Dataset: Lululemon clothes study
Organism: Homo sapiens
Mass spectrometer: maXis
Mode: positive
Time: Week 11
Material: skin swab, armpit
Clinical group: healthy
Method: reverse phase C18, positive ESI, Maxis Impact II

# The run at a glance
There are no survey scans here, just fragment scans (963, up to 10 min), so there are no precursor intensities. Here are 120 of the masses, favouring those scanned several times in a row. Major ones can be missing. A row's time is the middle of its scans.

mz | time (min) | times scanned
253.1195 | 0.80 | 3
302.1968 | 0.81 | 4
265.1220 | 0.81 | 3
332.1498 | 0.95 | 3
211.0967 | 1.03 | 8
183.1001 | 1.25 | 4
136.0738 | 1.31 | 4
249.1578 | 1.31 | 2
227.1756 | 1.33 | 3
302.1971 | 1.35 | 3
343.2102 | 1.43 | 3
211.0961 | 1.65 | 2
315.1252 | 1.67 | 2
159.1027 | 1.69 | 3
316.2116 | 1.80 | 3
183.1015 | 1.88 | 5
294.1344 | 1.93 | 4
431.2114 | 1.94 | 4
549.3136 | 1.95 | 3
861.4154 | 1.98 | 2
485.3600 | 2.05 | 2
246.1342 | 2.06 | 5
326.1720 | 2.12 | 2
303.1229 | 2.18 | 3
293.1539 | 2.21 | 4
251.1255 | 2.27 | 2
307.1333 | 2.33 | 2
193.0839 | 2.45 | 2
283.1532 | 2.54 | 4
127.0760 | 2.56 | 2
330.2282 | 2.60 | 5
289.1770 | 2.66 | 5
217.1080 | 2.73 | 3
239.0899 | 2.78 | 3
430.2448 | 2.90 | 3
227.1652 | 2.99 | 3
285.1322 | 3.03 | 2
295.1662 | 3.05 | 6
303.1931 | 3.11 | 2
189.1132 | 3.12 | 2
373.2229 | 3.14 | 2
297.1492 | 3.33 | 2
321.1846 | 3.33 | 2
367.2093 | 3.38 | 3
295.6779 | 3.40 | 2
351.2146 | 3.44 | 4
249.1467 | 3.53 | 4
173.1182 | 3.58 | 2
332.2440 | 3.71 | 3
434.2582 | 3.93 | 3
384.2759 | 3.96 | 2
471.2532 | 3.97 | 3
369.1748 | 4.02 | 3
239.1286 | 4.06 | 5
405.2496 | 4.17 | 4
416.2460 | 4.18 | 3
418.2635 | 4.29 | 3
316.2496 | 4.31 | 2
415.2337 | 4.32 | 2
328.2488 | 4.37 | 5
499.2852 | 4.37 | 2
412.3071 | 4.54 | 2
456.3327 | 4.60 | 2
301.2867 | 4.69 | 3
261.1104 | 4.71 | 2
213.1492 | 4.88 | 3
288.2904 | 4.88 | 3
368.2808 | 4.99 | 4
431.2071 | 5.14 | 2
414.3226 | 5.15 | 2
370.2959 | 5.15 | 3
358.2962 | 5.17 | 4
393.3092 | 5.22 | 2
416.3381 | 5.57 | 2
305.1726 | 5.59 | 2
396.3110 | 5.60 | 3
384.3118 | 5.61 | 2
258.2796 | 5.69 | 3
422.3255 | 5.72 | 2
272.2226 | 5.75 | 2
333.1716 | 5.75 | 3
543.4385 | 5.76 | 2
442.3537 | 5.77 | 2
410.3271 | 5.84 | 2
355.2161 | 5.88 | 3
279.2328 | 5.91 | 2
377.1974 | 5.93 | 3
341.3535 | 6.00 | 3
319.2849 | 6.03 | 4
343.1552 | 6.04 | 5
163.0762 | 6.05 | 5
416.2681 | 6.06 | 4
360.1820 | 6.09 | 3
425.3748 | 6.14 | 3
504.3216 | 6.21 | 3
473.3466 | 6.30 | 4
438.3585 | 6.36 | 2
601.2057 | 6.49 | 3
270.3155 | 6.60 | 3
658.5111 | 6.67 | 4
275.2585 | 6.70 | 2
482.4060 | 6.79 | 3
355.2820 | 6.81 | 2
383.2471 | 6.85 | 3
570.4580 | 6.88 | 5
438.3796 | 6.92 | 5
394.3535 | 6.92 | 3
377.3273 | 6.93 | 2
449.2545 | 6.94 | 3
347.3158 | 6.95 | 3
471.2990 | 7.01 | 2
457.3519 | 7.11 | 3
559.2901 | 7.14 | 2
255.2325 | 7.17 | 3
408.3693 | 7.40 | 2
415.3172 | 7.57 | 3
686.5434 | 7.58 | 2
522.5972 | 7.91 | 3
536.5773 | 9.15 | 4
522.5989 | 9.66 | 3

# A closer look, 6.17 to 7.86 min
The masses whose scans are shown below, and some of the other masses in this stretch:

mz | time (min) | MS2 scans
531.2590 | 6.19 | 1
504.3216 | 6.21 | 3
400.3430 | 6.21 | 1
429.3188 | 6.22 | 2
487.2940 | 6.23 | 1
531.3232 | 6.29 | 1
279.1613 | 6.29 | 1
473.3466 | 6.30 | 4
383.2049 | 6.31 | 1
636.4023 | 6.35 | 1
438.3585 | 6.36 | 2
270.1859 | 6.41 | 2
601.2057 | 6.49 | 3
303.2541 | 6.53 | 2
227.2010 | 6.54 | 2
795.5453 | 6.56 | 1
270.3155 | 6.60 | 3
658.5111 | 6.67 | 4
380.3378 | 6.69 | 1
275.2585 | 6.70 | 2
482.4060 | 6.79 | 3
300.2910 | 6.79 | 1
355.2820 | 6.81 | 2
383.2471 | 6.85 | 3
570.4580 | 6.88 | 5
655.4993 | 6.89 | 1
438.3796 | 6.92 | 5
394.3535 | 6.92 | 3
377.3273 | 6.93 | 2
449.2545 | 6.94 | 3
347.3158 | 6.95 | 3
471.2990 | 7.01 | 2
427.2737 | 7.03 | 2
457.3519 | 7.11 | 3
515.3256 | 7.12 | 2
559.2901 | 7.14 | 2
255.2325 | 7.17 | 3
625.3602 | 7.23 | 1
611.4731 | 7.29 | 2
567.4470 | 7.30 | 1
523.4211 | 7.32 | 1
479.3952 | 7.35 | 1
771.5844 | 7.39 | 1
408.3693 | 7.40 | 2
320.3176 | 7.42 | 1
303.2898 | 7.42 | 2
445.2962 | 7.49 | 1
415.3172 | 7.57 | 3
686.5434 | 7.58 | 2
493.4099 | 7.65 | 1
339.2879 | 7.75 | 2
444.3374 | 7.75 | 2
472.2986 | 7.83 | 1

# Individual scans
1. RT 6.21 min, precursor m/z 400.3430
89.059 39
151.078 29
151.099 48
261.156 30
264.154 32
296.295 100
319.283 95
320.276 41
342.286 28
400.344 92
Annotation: Ion formula probably C23H46NO4+. Confidence 0.85. Likely class: Fatty Acyls.
Peaks: 296.295 C19H38NO+; 319.283 C18H39O4+ loss of C5H7N; 400.344 C23H46NO4+ precursor

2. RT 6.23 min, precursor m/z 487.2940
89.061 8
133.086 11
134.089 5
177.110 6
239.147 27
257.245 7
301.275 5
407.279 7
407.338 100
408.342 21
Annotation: [M+H]+ of C22H46O9S; probably C12-alkyl-5-ethoxy-sulfate, CCCCCCCCCCCCOCCOCCOCCOCCOCCOS(=O)(=O)O or a near isomer. Confidence 0.73.
Peaks: 89.061 C4H9O2+; 133.086 C6H13O3+; 257.245 C16H33O2+; 301.275 C18H37O3+; 407.279 C21H43O5S+ loss of CH4O4; 407.338 C22H47O6+ loss of SO3

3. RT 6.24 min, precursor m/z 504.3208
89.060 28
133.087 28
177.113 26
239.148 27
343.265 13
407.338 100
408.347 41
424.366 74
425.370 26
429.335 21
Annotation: Comes out with scan 2, and the two masses fit one molecule, C22H46O9S, as [M+H]+ there and [M+NH4]+ here. [M+NH4]+ of C22H46O9S; a weak lead is C12-alkyl-5-ethoxy-sulfate, CCCCCCCCCCCCOCCOCCOCCOCCOCCOS(=O)(=O)O or something close to it. A better scan would help confirm this. Confidence 0.57.
Peaks: 89.060 C4H9O2+; 133.087 C6H13O3+; 177.113 C8H17O4+; 343.265 C20H39O2S+; 407.338 C22H47O6+ loss of H3NO3S

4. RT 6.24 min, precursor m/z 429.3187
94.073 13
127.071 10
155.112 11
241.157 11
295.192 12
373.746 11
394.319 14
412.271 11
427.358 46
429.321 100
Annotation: Ion formula probably C22H46NaO6+. This ion alone may not settle the call.

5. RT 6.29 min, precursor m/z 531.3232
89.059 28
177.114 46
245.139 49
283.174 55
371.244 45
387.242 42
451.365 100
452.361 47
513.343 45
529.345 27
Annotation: Ion formula probably C24H51O10S+. A better scan would help confirm this.

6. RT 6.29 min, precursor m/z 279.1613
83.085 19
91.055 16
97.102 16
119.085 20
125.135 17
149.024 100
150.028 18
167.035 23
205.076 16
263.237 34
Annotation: Composition C16H23O4+; not identified further. A better scan would help confirm this. Some main peaks are unassigned, so the spectrum may be mixed.

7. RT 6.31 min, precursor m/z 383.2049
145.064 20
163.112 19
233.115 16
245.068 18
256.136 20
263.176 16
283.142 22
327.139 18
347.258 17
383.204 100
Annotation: Ion formula probably C18H32NaO7+. A better scan would help confirm this.

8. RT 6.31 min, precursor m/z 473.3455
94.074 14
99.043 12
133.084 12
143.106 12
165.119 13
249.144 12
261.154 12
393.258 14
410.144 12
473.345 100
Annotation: Ion formula probably C24H50NaO7+. This ion alone may not settle the call.

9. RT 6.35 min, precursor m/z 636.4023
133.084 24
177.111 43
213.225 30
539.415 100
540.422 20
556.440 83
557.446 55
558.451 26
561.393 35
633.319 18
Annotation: Ion formula probably C28H62NO12S+. A better scan would help confirm this.

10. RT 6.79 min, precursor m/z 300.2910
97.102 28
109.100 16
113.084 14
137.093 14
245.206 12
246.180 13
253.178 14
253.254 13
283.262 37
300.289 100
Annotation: Composition C18H38NO2+; not identified further. Confidence 0.91.
Peaks: 97.102 C7H13+; 109.100 C8H13+; 253.254 C17H33O+ loss of CH5NO; 283.262 C18H35O2+ loss of NH3; 300.289 C18H38NO2+ precursor

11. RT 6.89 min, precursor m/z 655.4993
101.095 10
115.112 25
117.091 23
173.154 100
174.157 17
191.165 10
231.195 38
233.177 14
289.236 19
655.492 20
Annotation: Likely formula C34H70O11 ([M+H]+, ion C34H71O11+). Confidence 0.93. Likely class: Organooxygen compounds.
Peaks: 101.095 C6H13O+; 115.112 C7H15O+; 117.091 C6H13O2+; 173.154 C10H21O2+; 191.165 C10H23O3+; 231.195 C13H27O3+; 233.177 C12H25O4+; 289.236 C16H33O4+; 655.492 C34H71O11+ precursor
Candidates for C34H70O11 [M+H]+, with the chance of each: CCCCOC(C)COC(C)COC(C)COC(C)COC(C)COC(C)COC(C)COC(C)COC(C)COC(C)CO (0.23); CCCCOCC(C)OCC(C)OCC(C)OCC(C)OCC(C)OCC(C)OCC(C)OCC(C)OCC(C)OCC(C)O (in silico) (0.08); other (0.69)

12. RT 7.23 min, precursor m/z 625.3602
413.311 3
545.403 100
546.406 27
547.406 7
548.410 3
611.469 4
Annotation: Likely formula C28H58O11S ([M+Na]+, ion C28H58NaO11S+). Confidence 0.79.
Peaks: 545.403 C28H58NaO8+ loss of SO3
Candidates for C28H58O11S [M+Na]+, with the chance of each: CCCCCCCCCCCCCCOCCOCCOCCOCCOCCOCCOCCOS(=O)(=O)O (0.51); other (0.49)

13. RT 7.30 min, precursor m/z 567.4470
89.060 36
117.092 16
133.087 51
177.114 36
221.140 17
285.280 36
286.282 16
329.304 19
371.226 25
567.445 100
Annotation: Likely formula C30H62O9 ([M+H]+, ion C30H63O9+). Confidence 0.91. Likely class: Organooxygen compounds.
Peaks: 89.060 C4H9O2+; 117.092 C6H13O2+; 133.087 C6H13O3+; 177.114 C8H17O4+; 221.140 C10H21O5+; 285.280 C18H37O2+; 329.304 C20H41O3+; 371.226 C16H35O9+; 567.445 C30H63O9+ precursor
Candidates for C30H62O9 [M+H]+, with the chance of each: CCCCCCCCCCCCCCOCCOCCOCCOCCOCCOCCOCCOCCO (0.49); other (0.51)

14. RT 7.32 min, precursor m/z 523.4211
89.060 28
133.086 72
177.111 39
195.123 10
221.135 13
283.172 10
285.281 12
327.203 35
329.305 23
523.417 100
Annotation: Likely formula C28H58O8 ([M+H]+, ion C28H59O8+). Confidence 0.92. Likely class: Organooxygen compounds.
Peaks: 195.123 C8H19O5+; 285.281 C18H37O2+; 327.203 C14H31O8+; 329.305 C20H41O3+; 523.417 C28H59O8+ precursor
Candidates for C28H58O8 [M+H]+, with the chance of each: CCCCCCCCCCCCCCOCCOCCOCCOCCOCCOCCOCCO (0.45); other (0.55)

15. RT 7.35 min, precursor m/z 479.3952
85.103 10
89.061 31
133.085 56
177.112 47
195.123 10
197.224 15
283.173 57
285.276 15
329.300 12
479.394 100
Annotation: Likely formula C26H54O7 ([M+H]+, ion C26H55O7+). Confidence 0.95. Likely class: Organooxygen compounds.
Peaks: 195.123 C8H19O5+; 283.173 C12H27O7+; 285.276 C18H37O2+; 479.394 C26H55O7+ precursor
Candidates for C26H54O7 [M+H]+, with the chance of each: 3,6,9,12,15,18-Hexaoxadotriacontan-1-ol, CCCCCCCCCCCCCCOCCOCCOCCOCCOCCOCCO (0.47); other (0.53)

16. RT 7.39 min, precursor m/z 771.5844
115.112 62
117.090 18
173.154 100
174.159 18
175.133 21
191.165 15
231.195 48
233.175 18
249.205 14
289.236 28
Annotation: Likely formula C40H82O13 ([M+H]+, ion C40H83O13+). Confidence 0.94. Likely class: Organooxygen compounds.
Peaks: 115.112 C7H15O+; 117.090 C6H13O2+; 173.154 C10H21O2+; 175.133 C9H19O3+; 191.165 C10H23O3+; 231.195 C13H27O3+; 233.175 C12H25O4+; 249.205 C13H29O4+; 289.236 C16H33O4+
Candidates for C40H82O13 [M+H]+, with the chance of each: CCCCOC(C)COC(C)COC(C)COC(C)COC(C)COC(C)COC(C)COC(C)COC(C)COC(C)COC(C)COC(C)CO (0.14); CCCCOCC(C)OCC(C)OCC(C)OCC(C)OCC(C)OCC(C)OCC(C)OCC(C)OCC(C)OCC(C)OCC(C)OCC(C)O (0.13); other (0.73)

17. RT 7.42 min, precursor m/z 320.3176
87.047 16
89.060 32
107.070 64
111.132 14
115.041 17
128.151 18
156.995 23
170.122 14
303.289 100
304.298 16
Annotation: [M+NH4]+ of C18H38O3; a weak lead is 2-(2-tetradecoxyethoxy)ethanol, CCCCCCCCCCCCCCOCCOCCO or something close to it. A better scan would help confirm this. Confidence 0.55.
Peaks: 107.070 C4H11O3+; 303.289 C18H39O3+ loss of NH3

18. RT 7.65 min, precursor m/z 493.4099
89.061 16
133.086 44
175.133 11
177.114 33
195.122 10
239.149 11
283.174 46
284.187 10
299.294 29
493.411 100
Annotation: Likely formula C27H56O7 ([M+H]+, ion C27H57O7+). Confidence 0.94. Likely class: Organooxygen compounds.
Peaks: 175.133 C9H19O3+; 195.122 C8H19O5+; 239.149 C10H23O6+; 283.174 C12H27O7+; 299.294 C19H39O2+; 493.411 C27H57O7+ precursor
Candidates for C27H56O7 [M+H]+, with the chance of each: CCCCCCCCCCCCCCCOCCOCCOCCOCCOCCOCCO (0.45); CC(C)CCCC(C)CCCC(C)CCOCCOCCOCCOCCOCCOCCO (0.04); other (0.51)

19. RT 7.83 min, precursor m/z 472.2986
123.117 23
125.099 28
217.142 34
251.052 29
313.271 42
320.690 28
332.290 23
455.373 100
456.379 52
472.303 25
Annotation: No confident match or formula.

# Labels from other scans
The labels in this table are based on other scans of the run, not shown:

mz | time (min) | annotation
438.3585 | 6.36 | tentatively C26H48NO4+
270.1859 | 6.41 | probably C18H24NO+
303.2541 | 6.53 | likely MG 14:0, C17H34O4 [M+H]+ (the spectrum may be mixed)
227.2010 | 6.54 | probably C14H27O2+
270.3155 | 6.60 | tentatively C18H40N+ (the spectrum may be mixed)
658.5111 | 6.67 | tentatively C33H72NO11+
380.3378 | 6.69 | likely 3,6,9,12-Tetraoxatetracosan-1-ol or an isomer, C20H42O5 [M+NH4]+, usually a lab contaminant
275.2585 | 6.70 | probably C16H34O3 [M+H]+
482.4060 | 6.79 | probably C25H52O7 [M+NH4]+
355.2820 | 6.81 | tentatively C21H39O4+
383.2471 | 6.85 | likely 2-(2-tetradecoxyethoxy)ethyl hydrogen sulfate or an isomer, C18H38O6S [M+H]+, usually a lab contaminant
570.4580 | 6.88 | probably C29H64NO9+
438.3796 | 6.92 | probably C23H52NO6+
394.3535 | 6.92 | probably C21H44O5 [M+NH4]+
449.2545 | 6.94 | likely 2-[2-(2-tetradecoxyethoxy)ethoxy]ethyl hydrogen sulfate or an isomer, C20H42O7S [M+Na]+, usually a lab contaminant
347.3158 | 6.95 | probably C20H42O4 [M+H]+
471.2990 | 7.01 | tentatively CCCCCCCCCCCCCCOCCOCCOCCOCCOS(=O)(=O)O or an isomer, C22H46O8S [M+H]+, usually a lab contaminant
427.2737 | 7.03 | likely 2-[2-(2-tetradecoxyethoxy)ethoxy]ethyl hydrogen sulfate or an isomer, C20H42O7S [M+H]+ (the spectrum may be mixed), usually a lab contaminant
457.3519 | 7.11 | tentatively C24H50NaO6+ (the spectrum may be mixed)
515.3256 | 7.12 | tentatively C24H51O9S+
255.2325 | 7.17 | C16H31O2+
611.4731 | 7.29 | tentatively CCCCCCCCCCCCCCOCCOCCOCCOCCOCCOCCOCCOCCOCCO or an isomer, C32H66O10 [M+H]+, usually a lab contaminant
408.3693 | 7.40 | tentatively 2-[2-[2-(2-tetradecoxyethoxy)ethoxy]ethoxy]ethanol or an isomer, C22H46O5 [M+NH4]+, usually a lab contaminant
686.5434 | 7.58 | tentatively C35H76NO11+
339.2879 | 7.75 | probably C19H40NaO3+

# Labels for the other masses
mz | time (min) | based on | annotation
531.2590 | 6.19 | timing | probably [M+2Na-H]+ of the molecule that gives 487.2940 (likely C12-alkyl-5-ethoxy-sulfate or an isomer), usually a lab contaminant
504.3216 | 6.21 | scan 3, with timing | probably [M+NH4]+ of the molecule that gives 487.2940 (likely C12-alkyl-5-ethoxy-sulfate or an isomer), usually a lab contaminant
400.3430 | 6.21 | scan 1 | tentatively C23H46NO4+
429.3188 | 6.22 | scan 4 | tentatively C22H46NaO6+
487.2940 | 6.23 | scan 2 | likely C12-alkyl-5-ethoxy-sulfate or an isomer, C22H46O9S [M+H]+, usually a lab contaminant
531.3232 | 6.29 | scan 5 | tentatively C24H51O10S+, in a PEG-type series, so probably a contaminant
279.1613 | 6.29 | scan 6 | probably C16H23O4+ (the spectrum may be mixed)
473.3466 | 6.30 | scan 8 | tentatively C24H50NaO7+
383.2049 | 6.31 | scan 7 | tentatively C18H32NaO7+
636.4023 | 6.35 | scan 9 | tentatively C28H62NO12S+
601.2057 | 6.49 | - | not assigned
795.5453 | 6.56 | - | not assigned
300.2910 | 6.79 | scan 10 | C18H38NO2+
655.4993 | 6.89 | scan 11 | probably C34H70O11 [M+H]+
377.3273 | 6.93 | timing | probably [M+H]+ of the molecule that gives 394.3535 (C21H44O5)
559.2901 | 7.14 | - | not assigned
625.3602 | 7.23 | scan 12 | probably C28H58O11S [M+Na]+
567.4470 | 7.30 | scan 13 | probably C30H62O9 [M+H]+, in a PEG-type series, so probably a contaminant
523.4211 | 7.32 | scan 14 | probably C28H58O8 [M+H]+, in a PEG-type series, so probably a contaminant
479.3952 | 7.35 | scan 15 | probably C26H54O7 [M+H]+, in a PEG-type series, so probably a contaminant
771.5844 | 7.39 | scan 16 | probably C40H82O13 [M+H]+
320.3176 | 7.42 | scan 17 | tentatively 2-(2-tetradecoxyethoxy)ethanol or an isomer, C18H38O3 [M+NH4]+, usually a lab contaminant
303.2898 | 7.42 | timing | probably [M+H]+ of the molecule that gives 320.3176 (tentatively 2-(2-tetradecoxyethoxy)ethanol or an isomer), usually a lab contaminant
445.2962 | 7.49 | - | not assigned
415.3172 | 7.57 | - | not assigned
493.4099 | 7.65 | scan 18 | probably C27H56O7 [M+H]+
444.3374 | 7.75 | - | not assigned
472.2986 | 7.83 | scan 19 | not assigned

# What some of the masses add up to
- At 6.23 min, 3 masses probably come from one molecule, likely C12-alkyl-5-ethoxy-sulfate or an isomer (C22H46O9S), usually a lab contaminant: 487.2940 [M+H]+, 504.3216 [M+NH4]+ and 531.2590 [M+2Na-H]+.
- At 6.92 min, 2 masses probably come from one molecule, C21H44O5: 394.3535 [M+NH4]+ and 377.3273 [M+H]+.
- At 7.42 min, 2 masses probably come from one molecule, tentatively 2-(2-tetradecoxyethoxy)ethanol or an isomer (C18H38O3), usually a lab contaminant: 320.3176 [M+NH4]+ and 303.2898 [M+H]+.